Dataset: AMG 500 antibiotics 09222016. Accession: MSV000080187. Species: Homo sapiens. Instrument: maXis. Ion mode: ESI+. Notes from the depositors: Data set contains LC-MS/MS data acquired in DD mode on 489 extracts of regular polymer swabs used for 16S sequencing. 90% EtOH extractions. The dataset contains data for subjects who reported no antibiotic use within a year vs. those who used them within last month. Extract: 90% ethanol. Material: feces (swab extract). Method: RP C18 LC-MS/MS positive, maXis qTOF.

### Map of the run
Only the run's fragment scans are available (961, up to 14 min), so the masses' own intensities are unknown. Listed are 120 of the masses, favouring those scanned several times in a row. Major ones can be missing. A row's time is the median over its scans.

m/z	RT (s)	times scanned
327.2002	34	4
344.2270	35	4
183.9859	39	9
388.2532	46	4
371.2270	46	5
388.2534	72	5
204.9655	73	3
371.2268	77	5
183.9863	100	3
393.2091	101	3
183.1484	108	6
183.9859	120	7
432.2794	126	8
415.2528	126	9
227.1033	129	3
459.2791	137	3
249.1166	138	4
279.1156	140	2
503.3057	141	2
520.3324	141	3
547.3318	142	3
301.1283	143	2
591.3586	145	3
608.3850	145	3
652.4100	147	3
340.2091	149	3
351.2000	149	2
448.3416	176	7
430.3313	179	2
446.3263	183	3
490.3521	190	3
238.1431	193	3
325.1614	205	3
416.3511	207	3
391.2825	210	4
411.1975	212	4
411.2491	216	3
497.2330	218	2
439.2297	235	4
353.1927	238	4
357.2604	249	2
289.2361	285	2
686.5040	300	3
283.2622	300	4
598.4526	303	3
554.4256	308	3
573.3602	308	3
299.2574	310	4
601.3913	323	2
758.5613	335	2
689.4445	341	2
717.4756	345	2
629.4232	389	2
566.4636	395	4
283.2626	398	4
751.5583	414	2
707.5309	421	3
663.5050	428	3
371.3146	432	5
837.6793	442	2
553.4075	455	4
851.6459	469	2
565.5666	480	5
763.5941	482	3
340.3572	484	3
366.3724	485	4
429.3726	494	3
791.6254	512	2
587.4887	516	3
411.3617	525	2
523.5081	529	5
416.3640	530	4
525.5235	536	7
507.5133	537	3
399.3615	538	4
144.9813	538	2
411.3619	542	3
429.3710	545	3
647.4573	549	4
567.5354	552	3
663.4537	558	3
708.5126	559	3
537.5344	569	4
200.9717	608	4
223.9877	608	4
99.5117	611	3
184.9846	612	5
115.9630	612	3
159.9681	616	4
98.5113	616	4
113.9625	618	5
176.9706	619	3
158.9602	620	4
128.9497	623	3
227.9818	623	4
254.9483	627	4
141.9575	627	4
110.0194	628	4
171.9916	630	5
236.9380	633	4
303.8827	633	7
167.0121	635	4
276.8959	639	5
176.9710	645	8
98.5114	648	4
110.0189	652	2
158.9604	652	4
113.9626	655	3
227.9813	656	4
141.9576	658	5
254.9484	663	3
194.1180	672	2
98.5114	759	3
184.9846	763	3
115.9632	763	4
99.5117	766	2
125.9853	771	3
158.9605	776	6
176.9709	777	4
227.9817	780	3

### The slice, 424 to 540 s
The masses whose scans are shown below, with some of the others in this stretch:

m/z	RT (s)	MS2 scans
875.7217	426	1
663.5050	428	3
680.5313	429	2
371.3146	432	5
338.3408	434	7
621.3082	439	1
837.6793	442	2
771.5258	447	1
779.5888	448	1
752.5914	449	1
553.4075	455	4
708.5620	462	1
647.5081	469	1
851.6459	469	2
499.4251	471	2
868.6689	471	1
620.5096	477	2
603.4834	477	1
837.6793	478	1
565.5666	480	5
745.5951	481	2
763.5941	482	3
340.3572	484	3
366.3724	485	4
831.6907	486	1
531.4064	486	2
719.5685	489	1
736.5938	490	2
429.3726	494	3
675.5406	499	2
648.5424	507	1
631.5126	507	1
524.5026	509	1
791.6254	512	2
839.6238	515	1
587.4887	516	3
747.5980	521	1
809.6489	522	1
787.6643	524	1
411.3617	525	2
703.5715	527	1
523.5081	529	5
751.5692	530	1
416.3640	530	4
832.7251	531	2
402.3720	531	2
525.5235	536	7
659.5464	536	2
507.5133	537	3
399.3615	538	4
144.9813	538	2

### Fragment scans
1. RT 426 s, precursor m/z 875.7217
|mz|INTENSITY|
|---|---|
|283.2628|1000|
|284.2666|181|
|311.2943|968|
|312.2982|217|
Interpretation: [M+H]+ of C50H98O11; a weak lead is CCCCCCCCCCCCCCCCCC(=O)OCCOCCOCCOCCOCCOCCOCCOCCOC(=O)CCCCCCCCCCCCCCC or something close to it. (p = 0.51).
Chance of each structure for C50H98O11 [M+H]+:
  CCCCCCCCCCCCCCCCCC(=O)OCCOCCOCCOCCOCCOCCOCCOCCOC(=O)CCCCCCCCCCCCCCC: 0.40
  not listed: 0.60
Peak assignments:
  283.2628 = C18H35O2+
  311.2943 = C20H39O2+

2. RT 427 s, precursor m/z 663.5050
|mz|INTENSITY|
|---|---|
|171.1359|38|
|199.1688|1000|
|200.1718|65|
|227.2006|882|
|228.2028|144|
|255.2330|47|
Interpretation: Ion formula C36H71O10+; adduct and structure open. Another ion of the same compound would help confirm this. (p = 0.94).
Peak assignments:
  199.1688 = C12H23O2+
  227.2006 = C14H27O2+
  255.2330 = C16H31O2+

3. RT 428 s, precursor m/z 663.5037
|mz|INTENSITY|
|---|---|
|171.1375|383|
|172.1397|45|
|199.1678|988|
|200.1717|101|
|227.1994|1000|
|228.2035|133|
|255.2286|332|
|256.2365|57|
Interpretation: Ion formula C36H71O10+; adduct and structure open. Another ion of the same compound would help confirm this. (p = 0.92).
Peak assignments:
  171.1375 = C10H19O2+
  199.1678 = C12H23O2+
  227.1994 = C14H27O2+

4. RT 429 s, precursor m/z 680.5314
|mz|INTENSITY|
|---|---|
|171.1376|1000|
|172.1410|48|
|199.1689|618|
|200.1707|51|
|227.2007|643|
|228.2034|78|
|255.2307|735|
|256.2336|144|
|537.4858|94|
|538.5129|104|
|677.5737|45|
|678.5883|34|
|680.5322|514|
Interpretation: Ion C36H74NO10+, likely [M+NH4]+ of C36H70O10; structure open. (p = 0.96). Class: Fatty Acyls.
Chance of each structure for C36H70O10 [M+NH4]+:
  CCCCCCCCCCCC(=O)OCCOCCOCCOCCOCCOCCOCCOC(=O)CCCCCCCCC: 0.50
  CCCCCCCCCCCCCC(=O)OCCOCCOCCOCCOCCOCCOCCOC(=O)CCCCCCC (in silico): 0.06
  not listed: 0.44
Peak assignments:
  171.1376 = C10H19O2+
  199.1689 = C12H23O2+
  227.2007 = C14H27O2+
  255.2307 = C16H31O2+
  537.4858 = C34H65O4+
  680.5322 = C36H74NO10+ (precursor)

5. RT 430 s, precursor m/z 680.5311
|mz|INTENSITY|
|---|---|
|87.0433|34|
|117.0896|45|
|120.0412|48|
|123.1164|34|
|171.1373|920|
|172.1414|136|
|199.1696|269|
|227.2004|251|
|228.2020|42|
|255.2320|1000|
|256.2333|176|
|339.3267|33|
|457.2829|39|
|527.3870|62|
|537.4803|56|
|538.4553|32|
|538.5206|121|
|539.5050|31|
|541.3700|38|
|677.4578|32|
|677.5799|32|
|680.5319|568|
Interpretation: Ion C36H74NO10+, likely [M+NH4]+ of C36H70O10; structure open. (p = 0.95).
Chance of each structure for C36H70O10 [M+NH4]+:
  CCCCCCCCCCCCCC(=O)OCCOCCOCCOCCOCCOCCOCCOC(=O)CCCCCCC (in silico): 0.20
  not listed: 0.80
Peak assignments:
  171.1373 = C10H19O2+
  199.1696 = C12H23O2+
  227.2004 = C14H27O2+
  255.2320 = C16H31O2+
  538.5206 = C34H68NO3+ (C2H6O7 lost)
  680.5319 = C36H74NO10+ (precursor)

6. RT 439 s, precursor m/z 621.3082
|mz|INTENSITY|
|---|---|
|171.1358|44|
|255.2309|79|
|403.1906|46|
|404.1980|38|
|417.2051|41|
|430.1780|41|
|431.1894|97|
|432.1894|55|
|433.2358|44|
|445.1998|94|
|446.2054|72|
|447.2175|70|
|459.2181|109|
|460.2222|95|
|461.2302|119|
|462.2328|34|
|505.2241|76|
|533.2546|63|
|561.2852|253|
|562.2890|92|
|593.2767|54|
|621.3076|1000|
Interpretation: Best ion formula, uncertain: C37H41N4O5+. (p = 0.61). Class: Tetrapyrroles and derivatives.
Chance of each structure:
  C=Cc1c(C)c2cc3nc(c4c5[nH]c(cc6nc(cc1[nH]2)C(C)=C6CC)c(C)c5C(=C)C4(O)C(=O)OC)C(CCC(=O)OCC)C3 as [M+H]+: 0.31
  C=Cc1c(C)c2cc3nc(c(CC(=O)OC)c4nc(cc5[nH]c(cc1[nH]2)c(C)c5CC)C(C)=C4C(=O)OC)C(CCC(=O)OC)C3C as [M+H-H2O]+: 0.04
  not listed: 0.65
Peak assignments:
  431.1894 = C30H25NO2+•
  432.1894 = C25H26N3O4+ (C12H15NO lost)
  446.2054 = C26H28N3O4+ (C11H13NO lost)
  460.2222 = C27H30N3O4+ (C10H11NO lost)
  533.2546 = C33H33N4O3+ (C4H8O2 lost)
  561.2852 = C35H37N4O3+ (C2H4O2 lost)
  593.2767 = C35H37N4O5+ (C2H4 lost)
  621.3076 = C37H41N4O5+ (precursor)

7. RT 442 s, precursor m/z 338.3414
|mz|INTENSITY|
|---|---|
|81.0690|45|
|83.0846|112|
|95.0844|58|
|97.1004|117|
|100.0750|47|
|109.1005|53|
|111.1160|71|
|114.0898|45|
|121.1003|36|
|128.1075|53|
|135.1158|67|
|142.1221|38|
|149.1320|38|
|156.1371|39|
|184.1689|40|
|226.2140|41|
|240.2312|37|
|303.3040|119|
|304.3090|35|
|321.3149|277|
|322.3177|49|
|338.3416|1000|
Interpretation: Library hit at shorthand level: FA 22:1 amide | C22H43NO | [M+H]+. Class: fatty acid amide.
Peak assignments:
  81.0690 = C6H9+
  83.0846 = C6H11+
  95.0844 = C7H11+
  97.1004 = C7H13+
  100.0750 = C5H10NO+
  109.1005 = C8H13+
  111.1160 = C8H15+
  121.1003 = C9H13+
  128.1075 = C7H14NO+
  135.1158 = C10H15+
  142.1221 = C8H16NO+ (C14H28 lost)
  149.1320 = C11H17+
  156.1371 = C9H18NO+ (C13H26 lost)
  184.1689 = C11H22NO+ (C11H22 lost)
  240.2312 = C15H30NO+ (C7H14 lost)
  303.3040 = C22H39+ (H2O + NH3 lost)
  321.3149 = C22H41O+ (NH3 lost)
  338.3416 = C22H44NO+ (precursor)

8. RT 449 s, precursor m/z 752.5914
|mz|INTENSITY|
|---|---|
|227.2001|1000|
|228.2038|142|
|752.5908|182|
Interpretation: [M+NH4]+ of C40H78O11; a weak lead is CCCCCCCCCCCC(=O)OCCOCCOCCOCCOCCOCCOCCOCCOC(=O)CCCCCCCCCCC or something close to it. (p = 0.67).
Peak assignments:
  227.2001 = C14H27O2+
  752.5908 = C40H82NO11+ (precursor)

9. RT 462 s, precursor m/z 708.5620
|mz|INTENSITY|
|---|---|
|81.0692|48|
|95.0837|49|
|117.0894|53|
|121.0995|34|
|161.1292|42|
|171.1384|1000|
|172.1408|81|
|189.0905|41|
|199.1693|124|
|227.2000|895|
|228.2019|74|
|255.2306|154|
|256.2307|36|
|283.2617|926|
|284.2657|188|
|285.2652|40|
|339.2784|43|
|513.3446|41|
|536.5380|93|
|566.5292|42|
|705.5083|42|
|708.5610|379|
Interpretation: Ion C38H78NO10+, likely [M+NH4]+ of C38H74O10; structure open. (p = 0.81).
Peak assignments:
  81.0692 = C6H9+
  171.1384 = C10H19O2+
  189.0905 = C12H13O2+
  199.1693 = C12H23O2+
  227.2000 = C14H27O2+
  255.2306 = C16H31O2+
  283.2617 = C18H35O2+
  536.5380 = C35H70NO2+ (C3H8O8 lost)
  708.5610 = C38H78NO10+ (precursor)

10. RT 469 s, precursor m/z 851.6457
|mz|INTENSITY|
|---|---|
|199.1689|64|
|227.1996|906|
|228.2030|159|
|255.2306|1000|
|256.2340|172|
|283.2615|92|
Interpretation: Best ion formula, uncertain: C46H91O13+. Another ion of the same compound would help confirm this. (p = 0.86).
Peak assignments:
  199.1689 = C12H23O2+
  227.1996 = C14H27O2+
  255.2306 = C16H31O2+
  283.2615 = C18H35O2+

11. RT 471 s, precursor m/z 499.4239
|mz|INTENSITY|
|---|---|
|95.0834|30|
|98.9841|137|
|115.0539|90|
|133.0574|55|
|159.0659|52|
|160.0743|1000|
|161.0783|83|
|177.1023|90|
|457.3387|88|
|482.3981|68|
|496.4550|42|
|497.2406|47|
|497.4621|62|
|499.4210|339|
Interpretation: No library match. Tentative formulas, best first: C27H55N4O4+, score 0.51. Top candidate: [M+H]+ of C27H54N4O4. Under C27H55N4O4+: assigned product ions: 482.3981 C27H52N3O4+, 177.1023 C10H13N2O+, 115.0539 C9H7+.

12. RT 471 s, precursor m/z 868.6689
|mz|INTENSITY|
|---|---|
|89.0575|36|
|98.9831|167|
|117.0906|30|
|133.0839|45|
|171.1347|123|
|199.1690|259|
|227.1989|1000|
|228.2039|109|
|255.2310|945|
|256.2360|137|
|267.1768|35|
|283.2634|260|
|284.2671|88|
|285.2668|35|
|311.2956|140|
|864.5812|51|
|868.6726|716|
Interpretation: Ion C46H94NO13+, likely [M+NH4]+ of C46H90O13; structure open. (p = 0.88). Class: Glycerolipids.
Chance of each structure for C46H90O13 [M+NH4]+:
  CCCCCCCCCCCCCC(=O)OCCOCCOCCOCCOCCOCCOCCOCCOCCOCCOC(=O)CCCCCCCCCCC (in silico): 0.22
  not listed: 0.78
Peak assignments:
  199.1690 = C12H23O2+
  227.1989 = C14H27O2+
  255.2310 = C16H31O2+
  283.2634 = C18H35O2+
  311.2956 = C20H39O2+
  868.6726 = C46H94NO13+ (precursor)

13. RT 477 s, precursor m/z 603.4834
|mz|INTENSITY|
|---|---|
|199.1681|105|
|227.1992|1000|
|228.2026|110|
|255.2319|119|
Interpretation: Ion formula C34H67O8+; adduct and structure open. Another ion of the same compound would help confirm this. (p = 0.96).
Peak assignments:
  199.1681 = C12H23O2+
  227.1992 = C14H27O2+
  255.2319 = C16H31O2+

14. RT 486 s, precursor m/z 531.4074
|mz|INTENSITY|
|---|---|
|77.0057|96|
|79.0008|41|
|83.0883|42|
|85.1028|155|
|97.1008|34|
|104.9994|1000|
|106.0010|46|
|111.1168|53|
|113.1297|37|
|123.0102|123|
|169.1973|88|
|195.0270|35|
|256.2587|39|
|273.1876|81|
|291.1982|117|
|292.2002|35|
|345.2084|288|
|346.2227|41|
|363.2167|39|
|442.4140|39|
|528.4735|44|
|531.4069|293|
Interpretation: Ion C30H59O5S+, likely [M+H]+ of C30H58O5S; structure open. (p = 0.96). Class: Carboxylic acids and derivatives.
Chance of each structure for C30H58O5S [M+H]+:
  Didodecyl 3,3'-sulphinylbispropionate, CCCCCCCCCCCCOC(=O)CC[S+]([O-])CCC(=O)OCCCCCCCCCCCC: 0.21
  CCCCCCCCCCCCOC(=O)CCSCCC(=O)OCCCCCCC(O)CCCCC: 0.12
  not listed: 0.67
Peak assignments:
  77.0057 = C2H5OS+
  104.9994 = C3H5O2S+
  111.1168 = C8H15+
  123.0102 = C3H7O3S+
  273.1876 = C15H29O2S+
  291.1982 = C15H31O3S+
  345.2084 = C18H33O4S+ (C12H26O lost)
  531.4069 = C30H59O5S+ (precursor)

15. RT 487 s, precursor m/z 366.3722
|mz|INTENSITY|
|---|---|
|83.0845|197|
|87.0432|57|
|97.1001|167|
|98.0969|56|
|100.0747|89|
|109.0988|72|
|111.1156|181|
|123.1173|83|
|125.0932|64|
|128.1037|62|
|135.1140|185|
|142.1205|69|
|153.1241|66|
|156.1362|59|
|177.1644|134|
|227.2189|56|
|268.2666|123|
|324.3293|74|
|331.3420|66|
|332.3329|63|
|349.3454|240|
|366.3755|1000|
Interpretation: Probably FA 24:1 amide, C24H47NO, as [M+H]+.

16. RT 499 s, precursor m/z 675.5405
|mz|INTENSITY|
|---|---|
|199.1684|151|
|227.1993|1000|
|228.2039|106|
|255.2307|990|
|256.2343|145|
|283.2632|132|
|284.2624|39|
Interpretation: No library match. Tentative formulas, best first: C38H75O9+, score 0.57; C37H76N2O6P+, score 0.13. Top candidate: [M+H]+ of C38H74O9. Under C38H75O9+: peaks explained: 283.2632 C18H35O2+, 255.2307 C16H31O2+, 227.1993 C14H27O2+, 199.1684 C12H23O2+.

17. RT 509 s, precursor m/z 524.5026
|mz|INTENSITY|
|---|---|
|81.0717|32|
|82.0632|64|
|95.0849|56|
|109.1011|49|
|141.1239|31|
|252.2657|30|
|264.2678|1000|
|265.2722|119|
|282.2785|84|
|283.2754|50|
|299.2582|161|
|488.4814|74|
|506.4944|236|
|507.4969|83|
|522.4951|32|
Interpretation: Lipid: Cer 18:1;O2/15:0 (C33H65NO3, [M+H]+).
Peak assignments:
  95.0849 = C7H11+
  109.1011 = C8H13+
  264.2678 = C18H34N+
  282.2785 = C18H36NO+
  299.2582 = C18H35O3+
  488.4814 = C33H62NO+ (2 H2O lost)
  506.4944 = C33H64NO2+ (H2O lost)

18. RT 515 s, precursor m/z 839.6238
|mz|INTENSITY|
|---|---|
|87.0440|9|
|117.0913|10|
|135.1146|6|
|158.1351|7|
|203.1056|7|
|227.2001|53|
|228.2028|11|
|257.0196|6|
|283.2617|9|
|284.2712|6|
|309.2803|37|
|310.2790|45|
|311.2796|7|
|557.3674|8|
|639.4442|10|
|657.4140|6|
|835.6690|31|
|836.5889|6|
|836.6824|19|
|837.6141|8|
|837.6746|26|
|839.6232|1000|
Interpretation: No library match. No confident formula.

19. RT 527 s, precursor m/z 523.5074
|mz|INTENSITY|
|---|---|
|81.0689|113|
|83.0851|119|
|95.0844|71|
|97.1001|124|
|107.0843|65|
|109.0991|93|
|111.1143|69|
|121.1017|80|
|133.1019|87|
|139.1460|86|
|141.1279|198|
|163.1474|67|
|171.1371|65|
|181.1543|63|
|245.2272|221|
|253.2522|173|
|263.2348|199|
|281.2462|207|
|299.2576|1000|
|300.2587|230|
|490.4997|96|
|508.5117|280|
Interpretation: Ion C34H67O3+, likely [M+H]+ of C34H66O3; structure open. (p = 0.81).
Peak assignments:
  81.0689 = C6H9+
  83.0851 = C6H11+
  95.0844 = C7H11+
  97.1001 = C7H13+
  121.1017 = C9H13+
  133.1019 = C10H13+
  141.1279 = C9H17O+
  163.1474 = C12H19+
  171.1371 = C10H19O2+
  245.2272 = C18H29+
  253.2522 = C17H33O+
  281.2462 = C18H33O2+
  299.2576 = C18H35O3+

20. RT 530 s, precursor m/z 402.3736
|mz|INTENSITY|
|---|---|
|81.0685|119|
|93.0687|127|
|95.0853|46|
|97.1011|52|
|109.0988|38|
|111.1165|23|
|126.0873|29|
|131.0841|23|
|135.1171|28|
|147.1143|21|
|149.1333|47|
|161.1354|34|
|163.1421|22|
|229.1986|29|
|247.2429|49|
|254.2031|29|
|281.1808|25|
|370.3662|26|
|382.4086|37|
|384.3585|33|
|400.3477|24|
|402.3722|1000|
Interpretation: Ion formula C27H48NO+; adduct and structure open.

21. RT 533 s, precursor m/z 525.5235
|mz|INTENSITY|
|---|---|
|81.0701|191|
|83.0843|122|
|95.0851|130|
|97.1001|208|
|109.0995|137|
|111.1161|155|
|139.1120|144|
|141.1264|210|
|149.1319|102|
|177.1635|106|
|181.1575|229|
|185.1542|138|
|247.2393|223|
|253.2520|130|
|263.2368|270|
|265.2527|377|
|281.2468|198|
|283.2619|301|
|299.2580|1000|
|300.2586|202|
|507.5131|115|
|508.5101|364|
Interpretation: Ion C34H69O3+, likely [M+H]+ of C34H68O3; structure open. (p = 0.95). Class: Fatty Acyls.
Peak assignments:
  81.0701 = C6H9+
  95.0851 = C7H11+
  97.1001 = C7H13+
  111.1161 = C8H15+
  139.1120 = C9H15O+
  141.1264 = C9H17O+
  149.1319 = C11H17+
  177.1635 = C13H21+
  181.1575 = C12H21O+
  185.1542 = C11H21O2+
  253.2520 = C17H33O+
  263.2368 = C18H31O+
  265.2527 = C18H33O+
  281.2468 = C18H33O2+
  283.2619 = C18H35O2+
  299.2580 = C18H35O3+
  507.5131 = C34H67O2+ (H2O lost)

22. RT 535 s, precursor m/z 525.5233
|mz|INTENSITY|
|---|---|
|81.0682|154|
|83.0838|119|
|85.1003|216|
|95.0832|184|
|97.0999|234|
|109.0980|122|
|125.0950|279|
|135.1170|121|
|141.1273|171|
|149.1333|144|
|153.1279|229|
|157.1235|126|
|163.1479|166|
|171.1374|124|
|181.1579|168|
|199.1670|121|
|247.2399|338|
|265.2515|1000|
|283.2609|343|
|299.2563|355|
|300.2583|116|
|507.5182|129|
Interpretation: Ion C34H69O3+, likely [M+H]+ of C34H68O3; structure open. (p = 0.96). Class: Fatty Acyls.
Peak assignments:
  85.1003 = C6H13+
  125.0950 = C8H13O+
  135.1170 = C10H15+
  141.1273 = C9H17O+
  149.1333 = C11H17+
  153.1279 = C10H17O+
  163.1479 = C12H19+
  171.1374 = C10H19O2+
  181.1579 = C12H21O+
  265.2515 = C18H33O+
  299.2563 = C18H35O3+

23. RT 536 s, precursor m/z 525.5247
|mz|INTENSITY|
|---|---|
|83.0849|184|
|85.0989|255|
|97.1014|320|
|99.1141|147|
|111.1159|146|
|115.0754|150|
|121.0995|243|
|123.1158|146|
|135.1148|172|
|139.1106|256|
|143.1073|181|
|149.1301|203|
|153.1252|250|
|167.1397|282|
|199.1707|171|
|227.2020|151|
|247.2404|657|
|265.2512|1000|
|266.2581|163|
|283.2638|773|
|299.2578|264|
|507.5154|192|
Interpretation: Ion C34H69O3+, likely [M+H]+ of C34H68O3; structure open. (p = 0.95). Class: Fatty Acyls.
Peak assignments:
  83.0849 = C6H11+
  97.1014 = C7H13+
  111.1159 = C8H15+
  115.0754 = C6H11O2+
  123.1158 = C9H15+
  139.1106 = C9H15O+
  143.1073 = C8H15O2+
  247.2404 = C18H31+
  265.2512 = C18H33O+
  283.2638 = C18H35O2+
  299.2578 = C18H35O3+
  507.5154 = C34H67O2+ (H2O lost)

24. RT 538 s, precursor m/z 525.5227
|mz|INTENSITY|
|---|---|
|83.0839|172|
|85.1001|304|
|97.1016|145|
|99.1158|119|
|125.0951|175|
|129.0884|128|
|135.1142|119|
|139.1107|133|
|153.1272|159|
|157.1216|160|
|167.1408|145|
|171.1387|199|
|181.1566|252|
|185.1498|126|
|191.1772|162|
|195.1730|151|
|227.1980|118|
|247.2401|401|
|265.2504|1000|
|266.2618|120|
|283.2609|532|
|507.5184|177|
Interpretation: Ion formula C34H69O3+; adduct and structure open. A better scan would help confirm this.

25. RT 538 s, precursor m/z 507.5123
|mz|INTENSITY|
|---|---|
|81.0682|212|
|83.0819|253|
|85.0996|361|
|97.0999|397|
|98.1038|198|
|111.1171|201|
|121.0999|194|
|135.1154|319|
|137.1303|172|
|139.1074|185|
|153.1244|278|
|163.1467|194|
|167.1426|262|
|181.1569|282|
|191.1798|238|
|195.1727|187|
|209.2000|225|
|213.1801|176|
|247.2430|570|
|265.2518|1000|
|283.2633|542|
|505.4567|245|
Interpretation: Comes out with scan 21, and together they fit one molecule, C34H68O3, as [M+H]+ there and [M+H-H2O]+ here. The ion is then C34H67O2+.

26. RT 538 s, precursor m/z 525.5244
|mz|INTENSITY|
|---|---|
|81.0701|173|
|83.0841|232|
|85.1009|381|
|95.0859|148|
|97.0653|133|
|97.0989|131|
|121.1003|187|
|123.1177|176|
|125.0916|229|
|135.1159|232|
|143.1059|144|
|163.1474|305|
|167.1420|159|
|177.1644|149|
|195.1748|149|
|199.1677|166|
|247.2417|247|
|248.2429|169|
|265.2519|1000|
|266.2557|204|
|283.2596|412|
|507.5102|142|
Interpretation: Ion C34H69O3+, likely [M+H]+ of C34H68O3; structure open. (p = 0.91). Class: Fatty Acyls. A better scan would help confirm this.
Peak assignments:
  81.0701 = C6H9+
  85.1009 = C6H13+
  95.0859 = C7H11+
  97.0653 = C6H9O+
  121.1003 = C9H13+
  123.1177 = C9H15+
  135.1159 = C10H15+
  143.1059 = C8H15O2+
  163.1474 = C12H19+
  167.1420 = C11H19O+
  177.1644 = C13H21+
  195.1748 = C13H23O+
  247.2417 = C18H31+
  265.2519 = C18H33O+
  507.5102 = C34H67O2+ (H2O lost)

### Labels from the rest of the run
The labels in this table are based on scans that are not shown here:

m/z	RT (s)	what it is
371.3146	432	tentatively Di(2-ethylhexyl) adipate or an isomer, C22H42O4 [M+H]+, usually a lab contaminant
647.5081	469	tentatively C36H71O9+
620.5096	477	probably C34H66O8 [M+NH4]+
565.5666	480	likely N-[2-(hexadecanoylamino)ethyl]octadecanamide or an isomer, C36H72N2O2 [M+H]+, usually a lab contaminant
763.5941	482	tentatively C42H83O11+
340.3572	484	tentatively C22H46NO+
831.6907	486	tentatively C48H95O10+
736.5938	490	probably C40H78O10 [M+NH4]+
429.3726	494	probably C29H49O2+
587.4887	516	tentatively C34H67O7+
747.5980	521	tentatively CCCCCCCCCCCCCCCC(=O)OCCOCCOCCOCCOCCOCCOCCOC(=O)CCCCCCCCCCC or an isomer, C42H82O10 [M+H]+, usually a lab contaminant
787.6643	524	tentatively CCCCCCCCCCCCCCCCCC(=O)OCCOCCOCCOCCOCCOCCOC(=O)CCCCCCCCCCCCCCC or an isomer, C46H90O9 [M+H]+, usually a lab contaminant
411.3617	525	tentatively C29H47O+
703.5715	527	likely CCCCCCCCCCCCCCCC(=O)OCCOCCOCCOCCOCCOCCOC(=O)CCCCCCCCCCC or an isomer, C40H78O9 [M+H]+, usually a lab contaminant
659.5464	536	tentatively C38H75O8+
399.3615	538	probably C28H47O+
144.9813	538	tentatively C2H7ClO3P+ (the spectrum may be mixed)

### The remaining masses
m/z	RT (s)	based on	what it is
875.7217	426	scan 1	tentatively CCCCCCCCCCCCCCCCCC(=O)OCCOCCOCCOCCOCCOCCOCCOCCOC(=O)CCCCCCCCCCCCCCC or an isomer, C50H98O11 [M+H]+, usually a lab contaminant
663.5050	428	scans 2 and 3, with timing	probably [M+H]+ of the molecule that gives 680.5313 (C36H70O10)
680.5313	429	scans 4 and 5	probably C36H70O10 [M+NH4]+
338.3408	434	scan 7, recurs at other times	putatively FA 22:1 amide, C22H43NO [M+H]+, usually a lab contaminant (perhaps background, or a peak's tail)
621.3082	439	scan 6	tentatively C37H41N4O5+
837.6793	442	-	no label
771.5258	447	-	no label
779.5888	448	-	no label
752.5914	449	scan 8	tentatively CCCCCCCCCCCC(=O)OCCOCCOCCOCCOCCOCCOCCOCCOC(=O)CCCCCCCCCCC or an isomer, C40H78O11 [M+NH4]+, usually a lab contaminant
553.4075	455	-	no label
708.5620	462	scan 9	probably C38H74O10 [M+NH4]+
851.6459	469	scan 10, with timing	probably [M+H]+ of the molecule that gives 868.6689 (C46H90O13)
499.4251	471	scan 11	no label
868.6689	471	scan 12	probably C46H90O13 [M+NH4]+
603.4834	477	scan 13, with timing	probably [M+H]+ of the molecule that gives 620.5096 (C34H66O8)
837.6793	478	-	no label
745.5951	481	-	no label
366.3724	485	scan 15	likely FA 24:1 amide, C24H47NO [M+H]+, usually a lab contaminant
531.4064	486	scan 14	probably C30H58O5S [M+H]+
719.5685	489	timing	probably [M+H]+ of the molecule that gives 736.5938 (C40H78O10)
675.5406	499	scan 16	no label
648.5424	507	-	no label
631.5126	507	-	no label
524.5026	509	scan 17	Cer 18:1;O2/15:0, C33H65NO3 [M+H]+
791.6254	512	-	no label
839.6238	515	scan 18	no label
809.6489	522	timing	probably [M+Na]+ of the molecule that gives 787.6643 (C46H90O9), usually a lab contaminant
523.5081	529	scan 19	probably C34H66O3 [M+H]+
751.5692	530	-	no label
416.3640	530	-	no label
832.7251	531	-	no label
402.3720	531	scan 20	probably C27H48NO+
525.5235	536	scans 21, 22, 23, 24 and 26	probably C34H68O3 [M+H]+
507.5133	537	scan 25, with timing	probably [M+H-H2O]+ of the molecule that gives 525.5235 (C34H68O3)

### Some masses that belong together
- At 429 s, 2 masses probably come from one molecule, C36H70O10: 680.5313 [M+NH4]+ and 663.5050 [M+H]+.
- At 471 s, 2 masses probably come from one molecule, C46H90O13: 868.6689 [M+NH4]+ and 851.6459 [M+H]+.
- At 477 s, 2 masses probably come from one molecule, C34H66O8: 620.5096 [M+NH4]+ and 603.4834 [M+H]+.
- At 490 s, 2 masses probably come from one molecule, C40H78O10: 736.5938 [M+NH4]+ and 719.5685 [M+H]+.
- At 524 s, 2 masses probably come from one molecule, tentatively CCCCCCCCCCCCCCCCCC(=O)OCCOCCOCCOCCOCCOCCOC(=O)CCCCCCCCCCCCCCC or an isomer (C46H90O9), usually a lab contaminant: 787.6643 [M+H]+ and 809.6489 [M+Na]+.
- At 536 s, 2 masses probably come from one molecule, C34H68O3: 525.5235 [M+H]+ and 507.5133 [M+H-H2O]+.